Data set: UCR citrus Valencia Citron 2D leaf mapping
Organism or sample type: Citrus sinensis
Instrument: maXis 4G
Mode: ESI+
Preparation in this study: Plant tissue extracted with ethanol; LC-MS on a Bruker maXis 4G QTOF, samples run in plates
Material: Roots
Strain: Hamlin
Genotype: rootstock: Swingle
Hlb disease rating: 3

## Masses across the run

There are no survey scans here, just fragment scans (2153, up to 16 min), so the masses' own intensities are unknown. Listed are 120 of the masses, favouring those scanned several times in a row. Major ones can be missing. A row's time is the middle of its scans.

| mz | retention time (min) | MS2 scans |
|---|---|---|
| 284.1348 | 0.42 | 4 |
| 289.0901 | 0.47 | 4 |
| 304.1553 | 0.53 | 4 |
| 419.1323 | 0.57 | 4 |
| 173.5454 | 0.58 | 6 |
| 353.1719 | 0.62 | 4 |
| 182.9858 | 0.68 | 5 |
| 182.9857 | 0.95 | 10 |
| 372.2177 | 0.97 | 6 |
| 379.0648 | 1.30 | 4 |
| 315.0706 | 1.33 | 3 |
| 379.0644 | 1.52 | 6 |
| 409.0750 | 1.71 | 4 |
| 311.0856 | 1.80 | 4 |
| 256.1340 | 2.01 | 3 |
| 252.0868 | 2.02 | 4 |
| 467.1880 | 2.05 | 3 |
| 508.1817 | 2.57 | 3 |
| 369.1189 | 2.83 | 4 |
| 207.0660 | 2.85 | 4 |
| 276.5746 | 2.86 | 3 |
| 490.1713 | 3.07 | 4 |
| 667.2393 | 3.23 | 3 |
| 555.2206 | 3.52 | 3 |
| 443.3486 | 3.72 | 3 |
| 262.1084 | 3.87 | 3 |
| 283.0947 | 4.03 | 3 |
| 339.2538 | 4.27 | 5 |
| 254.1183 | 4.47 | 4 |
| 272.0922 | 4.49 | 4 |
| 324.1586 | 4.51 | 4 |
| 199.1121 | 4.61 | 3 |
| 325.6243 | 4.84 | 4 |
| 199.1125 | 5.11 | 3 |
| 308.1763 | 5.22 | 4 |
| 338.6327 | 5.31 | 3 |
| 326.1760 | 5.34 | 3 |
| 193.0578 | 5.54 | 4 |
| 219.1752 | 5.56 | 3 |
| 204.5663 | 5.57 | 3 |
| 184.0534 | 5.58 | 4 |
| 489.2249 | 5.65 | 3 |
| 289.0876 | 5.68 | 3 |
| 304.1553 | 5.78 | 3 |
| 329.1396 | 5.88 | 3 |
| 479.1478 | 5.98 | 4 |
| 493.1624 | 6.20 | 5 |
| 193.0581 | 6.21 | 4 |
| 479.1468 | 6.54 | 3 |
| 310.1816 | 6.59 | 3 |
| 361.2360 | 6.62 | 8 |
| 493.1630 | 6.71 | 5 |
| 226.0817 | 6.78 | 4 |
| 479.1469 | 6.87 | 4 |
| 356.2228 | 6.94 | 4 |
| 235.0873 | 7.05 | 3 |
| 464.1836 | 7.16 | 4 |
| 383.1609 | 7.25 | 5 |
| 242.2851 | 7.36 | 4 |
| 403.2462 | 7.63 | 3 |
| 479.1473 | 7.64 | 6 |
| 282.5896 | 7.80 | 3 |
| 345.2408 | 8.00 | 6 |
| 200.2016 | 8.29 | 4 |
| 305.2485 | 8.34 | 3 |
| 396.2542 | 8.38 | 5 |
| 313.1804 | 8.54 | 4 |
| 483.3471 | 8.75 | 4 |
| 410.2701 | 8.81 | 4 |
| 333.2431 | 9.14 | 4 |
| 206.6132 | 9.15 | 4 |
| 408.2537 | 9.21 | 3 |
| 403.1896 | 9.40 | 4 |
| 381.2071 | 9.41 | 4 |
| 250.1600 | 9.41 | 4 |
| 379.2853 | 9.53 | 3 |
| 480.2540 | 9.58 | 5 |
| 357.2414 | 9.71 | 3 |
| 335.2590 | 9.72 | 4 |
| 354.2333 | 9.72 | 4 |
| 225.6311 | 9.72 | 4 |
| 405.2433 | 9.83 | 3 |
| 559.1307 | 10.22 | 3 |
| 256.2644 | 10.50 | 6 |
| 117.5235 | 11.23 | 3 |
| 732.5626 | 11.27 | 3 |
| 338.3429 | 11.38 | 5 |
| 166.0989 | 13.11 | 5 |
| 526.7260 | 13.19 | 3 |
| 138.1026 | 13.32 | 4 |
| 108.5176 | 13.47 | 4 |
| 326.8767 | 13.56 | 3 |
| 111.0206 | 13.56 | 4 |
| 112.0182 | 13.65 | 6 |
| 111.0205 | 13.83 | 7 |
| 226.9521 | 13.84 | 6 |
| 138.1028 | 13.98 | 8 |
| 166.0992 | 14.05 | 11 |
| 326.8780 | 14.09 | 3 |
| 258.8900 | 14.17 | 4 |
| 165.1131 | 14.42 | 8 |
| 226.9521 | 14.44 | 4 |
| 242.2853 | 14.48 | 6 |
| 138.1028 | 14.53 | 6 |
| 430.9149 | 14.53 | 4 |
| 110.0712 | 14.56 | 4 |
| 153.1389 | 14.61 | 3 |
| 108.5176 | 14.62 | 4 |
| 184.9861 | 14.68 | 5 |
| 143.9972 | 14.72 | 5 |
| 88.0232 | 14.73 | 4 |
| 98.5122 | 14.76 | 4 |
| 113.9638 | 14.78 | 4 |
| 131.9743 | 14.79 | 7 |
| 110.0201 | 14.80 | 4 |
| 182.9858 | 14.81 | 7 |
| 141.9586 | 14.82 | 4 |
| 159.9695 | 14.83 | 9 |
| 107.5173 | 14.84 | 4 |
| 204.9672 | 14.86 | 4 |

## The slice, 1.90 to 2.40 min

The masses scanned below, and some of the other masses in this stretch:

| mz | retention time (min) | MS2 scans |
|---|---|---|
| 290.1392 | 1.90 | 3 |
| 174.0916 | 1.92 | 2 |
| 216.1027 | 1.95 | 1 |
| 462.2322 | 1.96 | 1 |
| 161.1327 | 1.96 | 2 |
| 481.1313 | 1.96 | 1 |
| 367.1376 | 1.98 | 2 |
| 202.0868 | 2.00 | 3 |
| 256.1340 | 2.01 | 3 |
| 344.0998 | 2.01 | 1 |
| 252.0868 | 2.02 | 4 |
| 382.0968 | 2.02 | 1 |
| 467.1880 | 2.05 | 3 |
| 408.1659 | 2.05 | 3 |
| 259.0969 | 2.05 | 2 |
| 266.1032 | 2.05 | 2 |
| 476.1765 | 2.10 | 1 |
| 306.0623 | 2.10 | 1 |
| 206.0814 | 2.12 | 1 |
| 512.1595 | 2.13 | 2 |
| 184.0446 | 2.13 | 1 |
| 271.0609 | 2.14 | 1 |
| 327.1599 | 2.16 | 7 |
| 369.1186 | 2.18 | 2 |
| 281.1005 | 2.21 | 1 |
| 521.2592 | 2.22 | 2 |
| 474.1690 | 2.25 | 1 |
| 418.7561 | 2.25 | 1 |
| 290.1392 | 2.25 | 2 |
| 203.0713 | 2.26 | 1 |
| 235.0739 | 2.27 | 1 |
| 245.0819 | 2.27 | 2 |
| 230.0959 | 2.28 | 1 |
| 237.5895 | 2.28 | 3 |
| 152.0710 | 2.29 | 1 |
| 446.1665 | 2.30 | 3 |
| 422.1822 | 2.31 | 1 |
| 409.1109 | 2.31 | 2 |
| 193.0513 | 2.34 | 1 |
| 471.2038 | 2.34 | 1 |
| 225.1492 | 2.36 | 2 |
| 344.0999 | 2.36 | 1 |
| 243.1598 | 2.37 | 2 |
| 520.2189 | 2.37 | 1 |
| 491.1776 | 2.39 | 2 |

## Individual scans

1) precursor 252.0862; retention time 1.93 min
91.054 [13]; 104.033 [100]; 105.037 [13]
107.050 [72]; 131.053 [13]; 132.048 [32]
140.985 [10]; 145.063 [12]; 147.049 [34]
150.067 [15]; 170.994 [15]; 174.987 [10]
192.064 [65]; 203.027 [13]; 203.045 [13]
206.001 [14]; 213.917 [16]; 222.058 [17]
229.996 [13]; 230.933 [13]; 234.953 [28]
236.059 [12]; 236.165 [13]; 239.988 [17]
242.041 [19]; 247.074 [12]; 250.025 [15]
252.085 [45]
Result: Best ion formula, uncertain: C12H14NO5+. A better scan would help confirm this.

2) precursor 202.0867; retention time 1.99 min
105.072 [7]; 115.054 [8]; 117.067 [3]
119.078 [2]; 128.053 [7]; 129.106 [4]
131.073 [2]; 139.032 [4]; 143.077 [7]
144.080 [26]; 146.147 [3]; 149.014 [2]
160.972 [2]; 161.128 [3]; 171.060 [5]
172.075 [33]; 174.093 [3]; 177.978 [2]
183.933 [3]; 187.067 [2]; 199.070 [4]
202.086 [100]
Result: Best ion formula, uncertain: C12H12NO2+.

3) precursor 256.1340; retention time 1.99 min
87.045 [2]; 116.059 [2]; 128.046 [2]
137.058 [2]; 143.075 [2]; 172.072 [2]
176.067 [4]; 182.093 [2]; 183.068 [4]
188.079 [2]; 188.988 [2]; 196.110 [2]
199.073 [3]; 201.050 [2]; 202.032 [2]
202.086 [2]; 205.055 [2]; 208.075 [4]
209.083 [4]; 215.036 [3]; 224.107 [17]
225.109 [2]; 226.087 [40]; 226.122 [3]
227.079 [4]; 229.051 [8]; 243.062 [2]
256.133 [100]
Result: Ion C16H18NO2+, likely [M+H]+ of C16H17NO2; structure open.
Peaks: 87.045: C4H7O2+ (loss of C12H11N); 183.068: C12H9NO+•; 202.086: C12H12NO2+ (loss of C4H6); 208.075: C14H10NO+; 224.107: C15H14NO+ (loss of CH4O); 226.087: C14H12NO2+ (loss of C2H6); 256.133: C16H18NO2+ (precursor)

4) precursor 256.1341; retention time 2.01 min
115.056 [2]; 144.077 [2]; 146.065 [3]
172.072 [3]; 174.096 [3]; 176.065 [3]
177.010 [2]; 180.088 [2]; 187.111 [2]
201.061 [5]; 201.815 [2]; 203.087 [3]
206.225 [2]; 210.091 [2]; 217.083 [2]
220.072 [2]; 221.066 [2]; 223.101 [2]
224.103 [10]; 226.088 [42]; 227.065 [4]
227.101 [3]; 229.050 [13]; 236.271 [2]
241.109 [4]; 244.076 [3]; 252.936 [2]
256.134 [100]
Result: Best ion formula, uncertain: C16H18NO2+.

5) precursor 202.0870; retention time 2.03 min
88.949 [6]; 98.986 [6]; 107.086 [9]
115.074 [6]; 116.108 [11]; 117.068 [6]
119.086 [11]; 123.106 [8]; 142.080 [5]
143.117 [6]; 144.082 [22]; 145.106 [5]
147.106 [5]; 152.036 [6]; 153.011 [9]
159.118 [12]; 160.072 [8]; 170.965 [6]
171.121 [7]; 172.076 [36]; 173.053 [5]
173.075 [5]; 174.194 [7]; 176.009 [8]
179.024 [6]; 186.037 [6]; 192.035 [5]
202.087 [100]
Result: Best ion formula, uncertain: C12H12NO2+.

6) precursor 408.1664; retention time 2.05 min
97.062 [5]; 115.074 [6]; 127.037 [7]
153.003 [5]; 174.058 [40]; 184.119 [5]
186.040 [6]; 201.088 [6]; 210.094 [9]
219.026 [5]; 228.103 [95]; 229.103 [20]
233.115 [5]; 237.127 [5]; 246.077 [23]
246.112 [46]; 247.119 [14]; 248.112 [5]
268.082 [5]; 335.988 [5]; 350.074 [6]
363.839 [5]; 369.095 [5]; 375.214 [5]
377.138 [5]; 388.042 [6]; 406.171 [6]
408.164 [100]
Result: Ion C20H26NO8+, likely [M+H]+ of C20H25NO8; structure open.
Peaks: 186.040: C7H8NO5+; 228.103: C14H14NO2+ (loss of C6H12O6); 246.077: C13H12NO4+ (loss of C7H14O4); 246.112: C14H16NO3+ (loss of C6H10O5); 268.082: C12H14NO6+ (loss of C8H12O2); 408.164: C20H26NO8+ (precursor)

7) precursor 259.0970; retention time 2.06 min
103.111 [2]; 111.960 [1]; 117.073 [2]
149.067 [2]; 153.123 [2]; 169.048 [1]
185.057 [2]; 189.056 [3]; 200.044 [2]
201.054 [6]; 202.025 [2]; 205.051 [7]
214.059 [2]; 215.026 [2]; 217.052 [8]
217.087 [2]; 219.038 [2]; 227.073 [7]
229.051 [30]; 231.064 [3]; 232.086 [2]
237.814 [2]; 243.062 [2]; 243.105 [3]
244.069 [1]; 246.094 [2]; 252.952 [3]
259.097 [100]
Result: Ion formula C15H15O4+; adduct and structure open.
Chance of each structure for C15H14O4 [M+H]+: 5-Methoxyseselin, COc1cc2c(c3oc(=O)ccc13)C=CC(C)(C)O2, p=16%; Alloxanthoxyletin, COc1cc2oc(=O)ccc2c2c1C=CC(C)(C)O2, p=12%; 4-methoxy-8,8-dimethylpyrano[2,3-f]chromen-2-one, COc1cc(=O)oc2c3c(ccc12)OC(C)(C)C=C3, p=11%; 5-methoxy-2,2-dimethylpyrano[3,2-h]chromen-9-one, COc1cc2ccc(=O)oc2c2c1C=CC(C)(C)O2, p=8%; Xanthoxyletin, COc1c2c(cc3oc(=O)ccc13)OC(C)(C)C=C2, p=8%; not listed, p=45%
Peaks: 189.056: C11H9O3+ (loss of C4H6O); 205.051: C11H9O4+ (loss of C4H6); 217.087: C13H13O3+ (loss of C2H2O); 229.051: C13H9O4+ (loss of C2H6); 259.097: C15H15O4+ (precursor)

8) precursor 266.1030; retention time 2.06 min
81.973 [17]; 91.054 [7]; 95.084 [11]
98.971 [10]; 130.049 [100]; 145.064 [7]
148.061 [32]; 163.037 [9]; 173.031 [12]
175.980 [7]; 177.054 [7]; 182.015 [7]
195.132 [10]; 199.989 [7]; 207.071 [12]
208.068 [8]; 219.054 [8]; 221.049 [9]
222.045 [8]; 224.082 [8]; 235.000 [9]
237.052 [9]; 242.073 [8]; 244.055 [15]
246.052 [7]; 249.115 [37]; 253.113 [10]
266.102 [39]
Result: Ion C13H16NO5+, likely [M+H]+ of C13H15NO5; structure open.
Chance of each structure for C13H15NO5 [M+H]+: N-Phenylacetylglutamic acid, O=C(O)CCC(NC(=O)Cc1ccccc1)C(=O)O, p=16%; O=C(O)C1CC(O)CN1C(=O)OCc1ccccc1, p=5%; not listed, p=79%
Peaks: 91.054: C7H7+ (loss of C6H9NO5); 130.049: C5H8NO3+ (loss of C8H8O2); 145.064: C10H9O+ (loss of C3H7NO4); 148.061: C5H10NO4+ (loss of C8H6O); 266.102: C13H16NO5+ (precursor)

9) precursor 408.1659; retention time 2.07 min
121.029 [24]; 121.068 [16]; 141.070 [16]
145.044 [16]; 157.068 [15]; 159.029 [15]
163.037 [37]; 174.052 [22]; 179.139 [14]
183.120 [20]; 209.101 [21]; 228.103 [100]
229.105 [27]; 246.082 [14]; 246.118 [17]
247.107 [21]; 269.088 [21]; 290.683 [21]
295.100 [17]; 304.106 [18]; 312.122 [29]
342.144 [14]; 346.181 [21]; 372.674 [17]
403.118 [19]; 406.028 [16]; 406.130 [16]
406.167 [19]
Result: Mass differences fit C6H12O6 to 228.103. Low-mass fragments fit 159.029 C6H7O5+, 141.070 C11H9+.

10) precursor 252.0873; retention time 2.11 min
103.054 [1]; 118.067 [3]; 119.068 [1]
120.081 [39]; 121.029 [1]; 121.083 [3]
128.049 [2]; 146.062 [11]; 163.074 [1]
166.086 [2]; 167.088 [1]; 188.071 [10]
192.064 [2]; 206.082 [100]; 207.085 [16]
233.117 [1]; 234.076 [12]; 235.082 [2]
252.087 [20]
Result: [M+H]+ of C12H13NO5, probably n-carboxyacetyl-d-phenylalanine, O=C(O)CC(=O)NC(Cc1ccccc1)C(=O)O.
Chance of each structure for C12H13NO5 [M+H]+: n-carboxyacetyl-d-phenylalanine, O=C(O)CC(=O)NC(Cc1ccccc1)C(=O)O, p=74%; not listed, p=26%
Peaks: 120.081: C8H10N+ phenylalanine immonium; 188.071: C11H10NO2+ (loss of CH2O2 + H2O); 206.082: C11H12NO3+ (loss of CH2O2); 234.076: C12H12NO4+ (loss of H2O); 252.087: C12H14NO5+ (precursor)

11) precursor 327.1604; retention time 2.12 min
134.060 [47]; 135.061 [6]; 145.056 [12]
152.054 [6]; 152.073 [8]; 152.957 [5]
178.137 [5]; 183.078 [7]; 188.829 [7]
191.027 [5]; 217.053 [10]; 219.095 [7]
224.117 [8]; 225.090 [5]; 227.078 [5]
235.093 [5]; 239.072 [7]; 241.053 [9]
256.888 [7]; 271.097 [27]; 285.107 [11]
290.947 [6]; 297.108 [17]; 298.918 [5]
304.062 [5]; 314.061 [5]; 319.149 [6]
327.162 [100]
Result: Best ion formula, uncertain: C20H23O4+. A better scan would help confirm this.

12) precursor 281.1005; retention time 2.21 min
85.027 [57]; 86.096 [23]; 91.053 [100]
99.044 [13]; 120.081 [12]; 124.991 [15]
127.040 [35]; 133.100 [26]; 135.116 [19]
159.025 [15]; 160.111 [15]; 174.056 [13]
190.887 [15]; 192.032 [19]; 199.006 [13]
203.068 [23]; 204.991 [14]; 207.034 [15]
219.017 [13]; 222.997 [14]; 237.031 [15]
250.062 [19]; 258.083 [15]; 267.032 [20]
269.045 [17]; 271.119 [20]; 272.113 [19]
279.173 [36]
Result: Low-mass fragments fit 120.081 C8H10N+, 99.044 C5H7O2+, 86.096 C5H12N+.

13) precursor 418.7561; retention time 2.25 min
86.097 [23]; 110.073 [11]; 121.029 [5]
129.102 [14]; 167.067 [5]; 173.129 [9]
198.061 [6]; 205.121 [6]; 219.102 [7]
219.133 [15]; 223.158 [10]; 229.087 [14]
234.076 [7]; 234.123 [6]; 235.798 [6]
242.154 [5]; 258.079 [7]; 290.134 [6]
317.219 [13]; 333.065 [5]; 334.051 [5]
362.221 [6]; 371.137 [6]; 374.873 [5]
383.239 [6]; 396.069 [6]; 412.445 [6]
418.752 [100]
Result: Low-mass fragments fit 173.129 C8H17N2O2+, 129.102 C6H13N2O+.

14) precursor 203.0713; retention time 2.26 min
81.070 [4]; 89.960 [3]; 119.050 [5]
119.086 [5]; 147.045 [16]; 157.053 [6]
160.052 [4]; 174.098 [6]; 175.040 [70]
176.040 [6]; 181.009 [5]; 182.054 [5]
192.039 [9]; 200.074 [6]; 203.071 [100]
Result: Ion C12H11O3+, likely [M+H]+ of C12H10O3; structure open.
Chance of each structure for C12H10O3 [M+H]+: 7-hydroxy-8-prop-2-enylchromen-2-one, C=CCc1c(O)ccc2ccc(=O)oc12, p=34%; 8-methyl-8,9-dihydrofuro[2,3-h]chromen-2-one, CC1Cc2c(ccc3ccc(=O)oc23)O1, p=7%; 6-hydroxy-5-prop-2-enylchromen-4-one, C=CCc1c(O)ccc2occc(=O)c12, p=5%; 6-hydroxy-5-prop-2-enylchromen-2-one, C=CCc1c(O)ccc2oc(=O)ccc12, p=4%; 7-allyloxycoumarin, C=CCOc1ccc2ccc(=O)oc2c1, p=4%; not listed, p=46%
Peaks: 119.050: C8H7O+ (loss of C4H4O2); 119.086: C9H11+ (loss of C3O3); 147.045: C9H7O2+ (loss of C3H4O); 175.040: C10H7O3+ (loss of C2H4); 203.071: C12H11O3+ (precursor)

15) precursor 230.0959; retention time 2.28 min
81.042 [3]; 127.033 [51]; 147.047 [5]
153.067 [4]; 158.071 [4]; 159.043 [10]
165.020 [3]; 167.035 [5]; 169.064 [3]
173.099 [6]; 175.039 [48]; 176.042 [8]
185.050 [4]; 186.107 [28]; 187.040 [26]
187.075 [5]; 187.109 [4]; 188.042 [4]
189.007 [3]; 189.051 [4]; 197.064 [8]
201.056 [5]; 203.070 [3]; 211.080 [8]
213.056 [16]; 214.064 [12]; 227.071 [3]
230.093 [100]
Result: Best ion formula, uncertain: C9H16N3O2S+. A better scan would help confirm this.

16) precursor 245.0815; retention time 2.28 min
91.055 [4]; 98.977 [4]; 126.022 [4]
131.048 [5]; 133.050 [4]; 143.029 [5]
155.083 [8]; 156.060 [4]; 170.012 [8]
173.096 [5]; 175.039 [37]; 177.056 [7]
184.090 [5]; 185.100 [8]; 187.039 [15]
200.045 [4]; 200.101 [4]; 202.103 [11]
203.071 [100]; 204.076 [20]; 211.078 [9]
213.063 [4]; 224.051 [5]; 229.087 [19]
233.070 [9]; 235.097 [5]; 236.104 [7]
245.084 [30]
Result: Ion formula C14H13O4+; adduct and structure open.
Peaks: 91.055: C7H7+ (loss of C7H6O4); 173.096: C12H13O+ (loss of C2O3); 175.039: C10H7O3+ (loss of C4H6O); 187.039: C11H7O3+ (loss of C3H6O); 203.071: C12H11O3+ (loss of C2H2O); 245.084: C14H13O4+ (precursor)

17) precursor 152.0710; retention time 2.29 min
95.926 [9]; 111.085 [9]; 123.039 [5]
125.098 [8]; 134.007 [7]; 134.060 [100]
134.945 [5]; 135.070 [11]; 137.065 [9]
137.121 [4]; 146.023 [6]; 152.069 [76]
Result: Mass differences fit H2O to 134.060. Candidate ion formulas, none certain: C8H10NO2+ 0.15.

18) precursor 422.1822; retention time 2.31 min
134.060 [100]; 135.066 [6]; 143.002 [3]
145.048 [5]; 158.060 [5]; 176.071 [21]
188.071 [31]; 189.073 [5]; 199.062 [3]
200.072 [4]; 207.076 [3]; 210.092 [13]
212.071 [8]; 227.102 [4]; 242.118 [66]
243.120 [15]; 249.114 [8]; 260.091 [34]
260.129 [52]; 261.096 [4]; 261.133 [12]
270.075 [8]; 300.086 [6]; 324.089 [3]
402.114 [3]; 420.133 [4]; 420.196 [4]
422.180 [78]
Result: Ion C21H28NO8+, likely [M+H]+ of C21H27NO8; structure open.
Peaks: 134.060: C8H8NO+; 158.060: C10H8NO+; 176.071: C10H10NO2+; 188.071: C11H10NO2+; 210.092: C14H12NO+; 212.071: C13H10NO2+; 242.118: C15H16NO2+ (loss of C6H12O6); 249.114: C14H17O4+ (loss of C7H11NO4); 260.129: C15H18NO3+ (loss of C6H10O5); 422.180: C21H28NO8+ (precursor)

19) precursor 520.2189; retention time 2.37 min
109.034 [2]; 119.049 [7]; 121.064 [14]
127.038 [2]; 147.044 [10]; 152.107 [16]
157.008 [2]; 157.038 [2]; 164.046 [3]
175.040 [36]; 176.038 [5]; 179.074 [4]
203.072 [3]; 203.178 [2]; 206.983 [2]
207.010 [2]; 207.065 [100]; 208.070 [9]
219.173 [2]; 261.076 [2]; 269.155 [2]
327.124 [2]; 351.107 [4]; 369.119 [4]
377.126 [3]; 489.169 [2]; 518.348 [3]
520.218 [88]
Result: Ion C26H34NO10+, likely [M+H]+ of C26H33NO10; structure open.
Chance of each structure for C26H33NO10 [M+H]+: CNCCc1ccc(OC2OC(COC(=O)C=Cc3cc(OC)c(O)c(OC)c3)C(O)C(O)C2O)cc1 (in silico), p=21%; not listed, p=79%
Peaks: 119.049: C8H7O+; 121.064: C8H9O+; 147.044: C9H7O2+; 152.107: C9H14NO+; 175.040: C10H7O3+; 207.065: C11H11O4+; 351.107: C17H19O8+ (loss of C9H15NO2); 520.218: C26H34NO10+ (precursor)

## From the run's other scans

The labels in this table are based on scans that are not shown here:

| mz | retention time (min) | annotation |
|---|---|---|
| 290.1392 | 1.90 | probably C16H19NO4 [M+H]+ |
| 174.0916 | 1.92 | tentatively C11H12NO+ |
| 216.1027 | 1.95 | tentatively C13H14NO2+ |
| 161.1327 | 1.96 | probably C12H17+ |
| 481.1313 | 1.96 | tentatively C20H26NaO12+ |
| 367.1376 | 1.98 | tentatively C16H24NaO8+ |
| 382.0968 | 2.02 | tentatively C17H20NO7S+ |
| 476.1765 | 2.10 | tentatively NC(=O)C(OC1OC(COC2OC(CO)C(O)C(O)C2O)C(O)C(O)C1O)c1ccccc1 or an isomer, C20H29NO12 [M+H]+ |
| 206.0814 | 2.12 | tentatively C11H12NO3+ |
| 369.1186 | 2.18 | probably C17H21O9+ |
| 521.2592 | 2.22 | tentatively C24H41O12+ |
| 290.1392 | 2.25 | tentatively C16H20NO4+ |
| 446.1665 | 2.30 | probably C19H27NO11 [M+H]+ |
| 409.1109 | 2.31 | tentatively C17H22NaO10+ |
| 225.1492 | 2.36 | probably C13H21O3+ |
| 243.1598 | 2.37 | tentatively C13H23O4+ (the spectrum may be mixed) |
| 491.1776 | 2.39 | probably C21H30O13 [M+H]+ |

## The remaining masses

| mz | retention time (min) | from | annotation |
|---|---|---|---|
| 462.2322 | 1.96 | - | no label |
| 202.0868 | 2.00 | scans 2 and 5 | tentatively C12H12NO2+ |
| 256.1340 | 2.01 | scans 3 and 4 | probably C16H17NO2 [M+H]+ |
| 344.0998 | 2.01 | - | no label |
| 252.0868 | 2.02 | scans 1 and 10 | likely n-carboxyacetyl-d-phenylalanine, C12H13NO5 [M+H]+ |
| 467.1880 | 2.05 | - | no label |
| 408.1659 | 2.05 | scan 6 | probably C20H25NO8 [M+H]+ |
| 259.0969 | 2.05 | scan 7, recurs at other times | C15H15O4+ (perhaps background, or a peak's tail) |
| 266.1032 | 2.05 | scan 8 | probably C13H15NO5 [M+H]+ |
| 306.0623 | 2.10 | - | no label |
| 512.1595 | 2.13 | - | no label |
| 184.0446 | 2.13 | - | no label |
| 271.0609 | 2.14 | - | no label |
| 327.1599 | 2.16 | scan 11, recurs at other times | tentatively C20H23O4+ (perhaps background, or a peak's tail) |
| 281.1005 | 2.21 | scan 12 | no label |
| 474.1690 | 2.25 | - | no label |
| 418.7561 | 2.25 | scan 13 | no label |
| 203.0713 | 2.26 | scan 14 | probably C12H10O3 [M+H]+ |
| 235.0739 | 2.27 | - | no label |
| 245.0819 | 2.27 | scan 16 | C14H13O4+ |
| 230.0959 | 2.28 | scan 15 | tentatively C9H16N3O2S+ |
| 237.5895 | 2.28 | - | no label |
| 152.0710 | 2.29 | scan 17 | no label |
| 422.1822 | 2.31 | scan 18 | probably C21H27NO8 [M+H]+ |
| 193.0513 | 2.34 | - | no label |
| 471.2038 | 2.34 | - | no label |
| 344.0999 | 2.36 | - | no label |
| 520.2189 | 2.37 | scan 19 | probably C26H33NO10 [M+H]+ |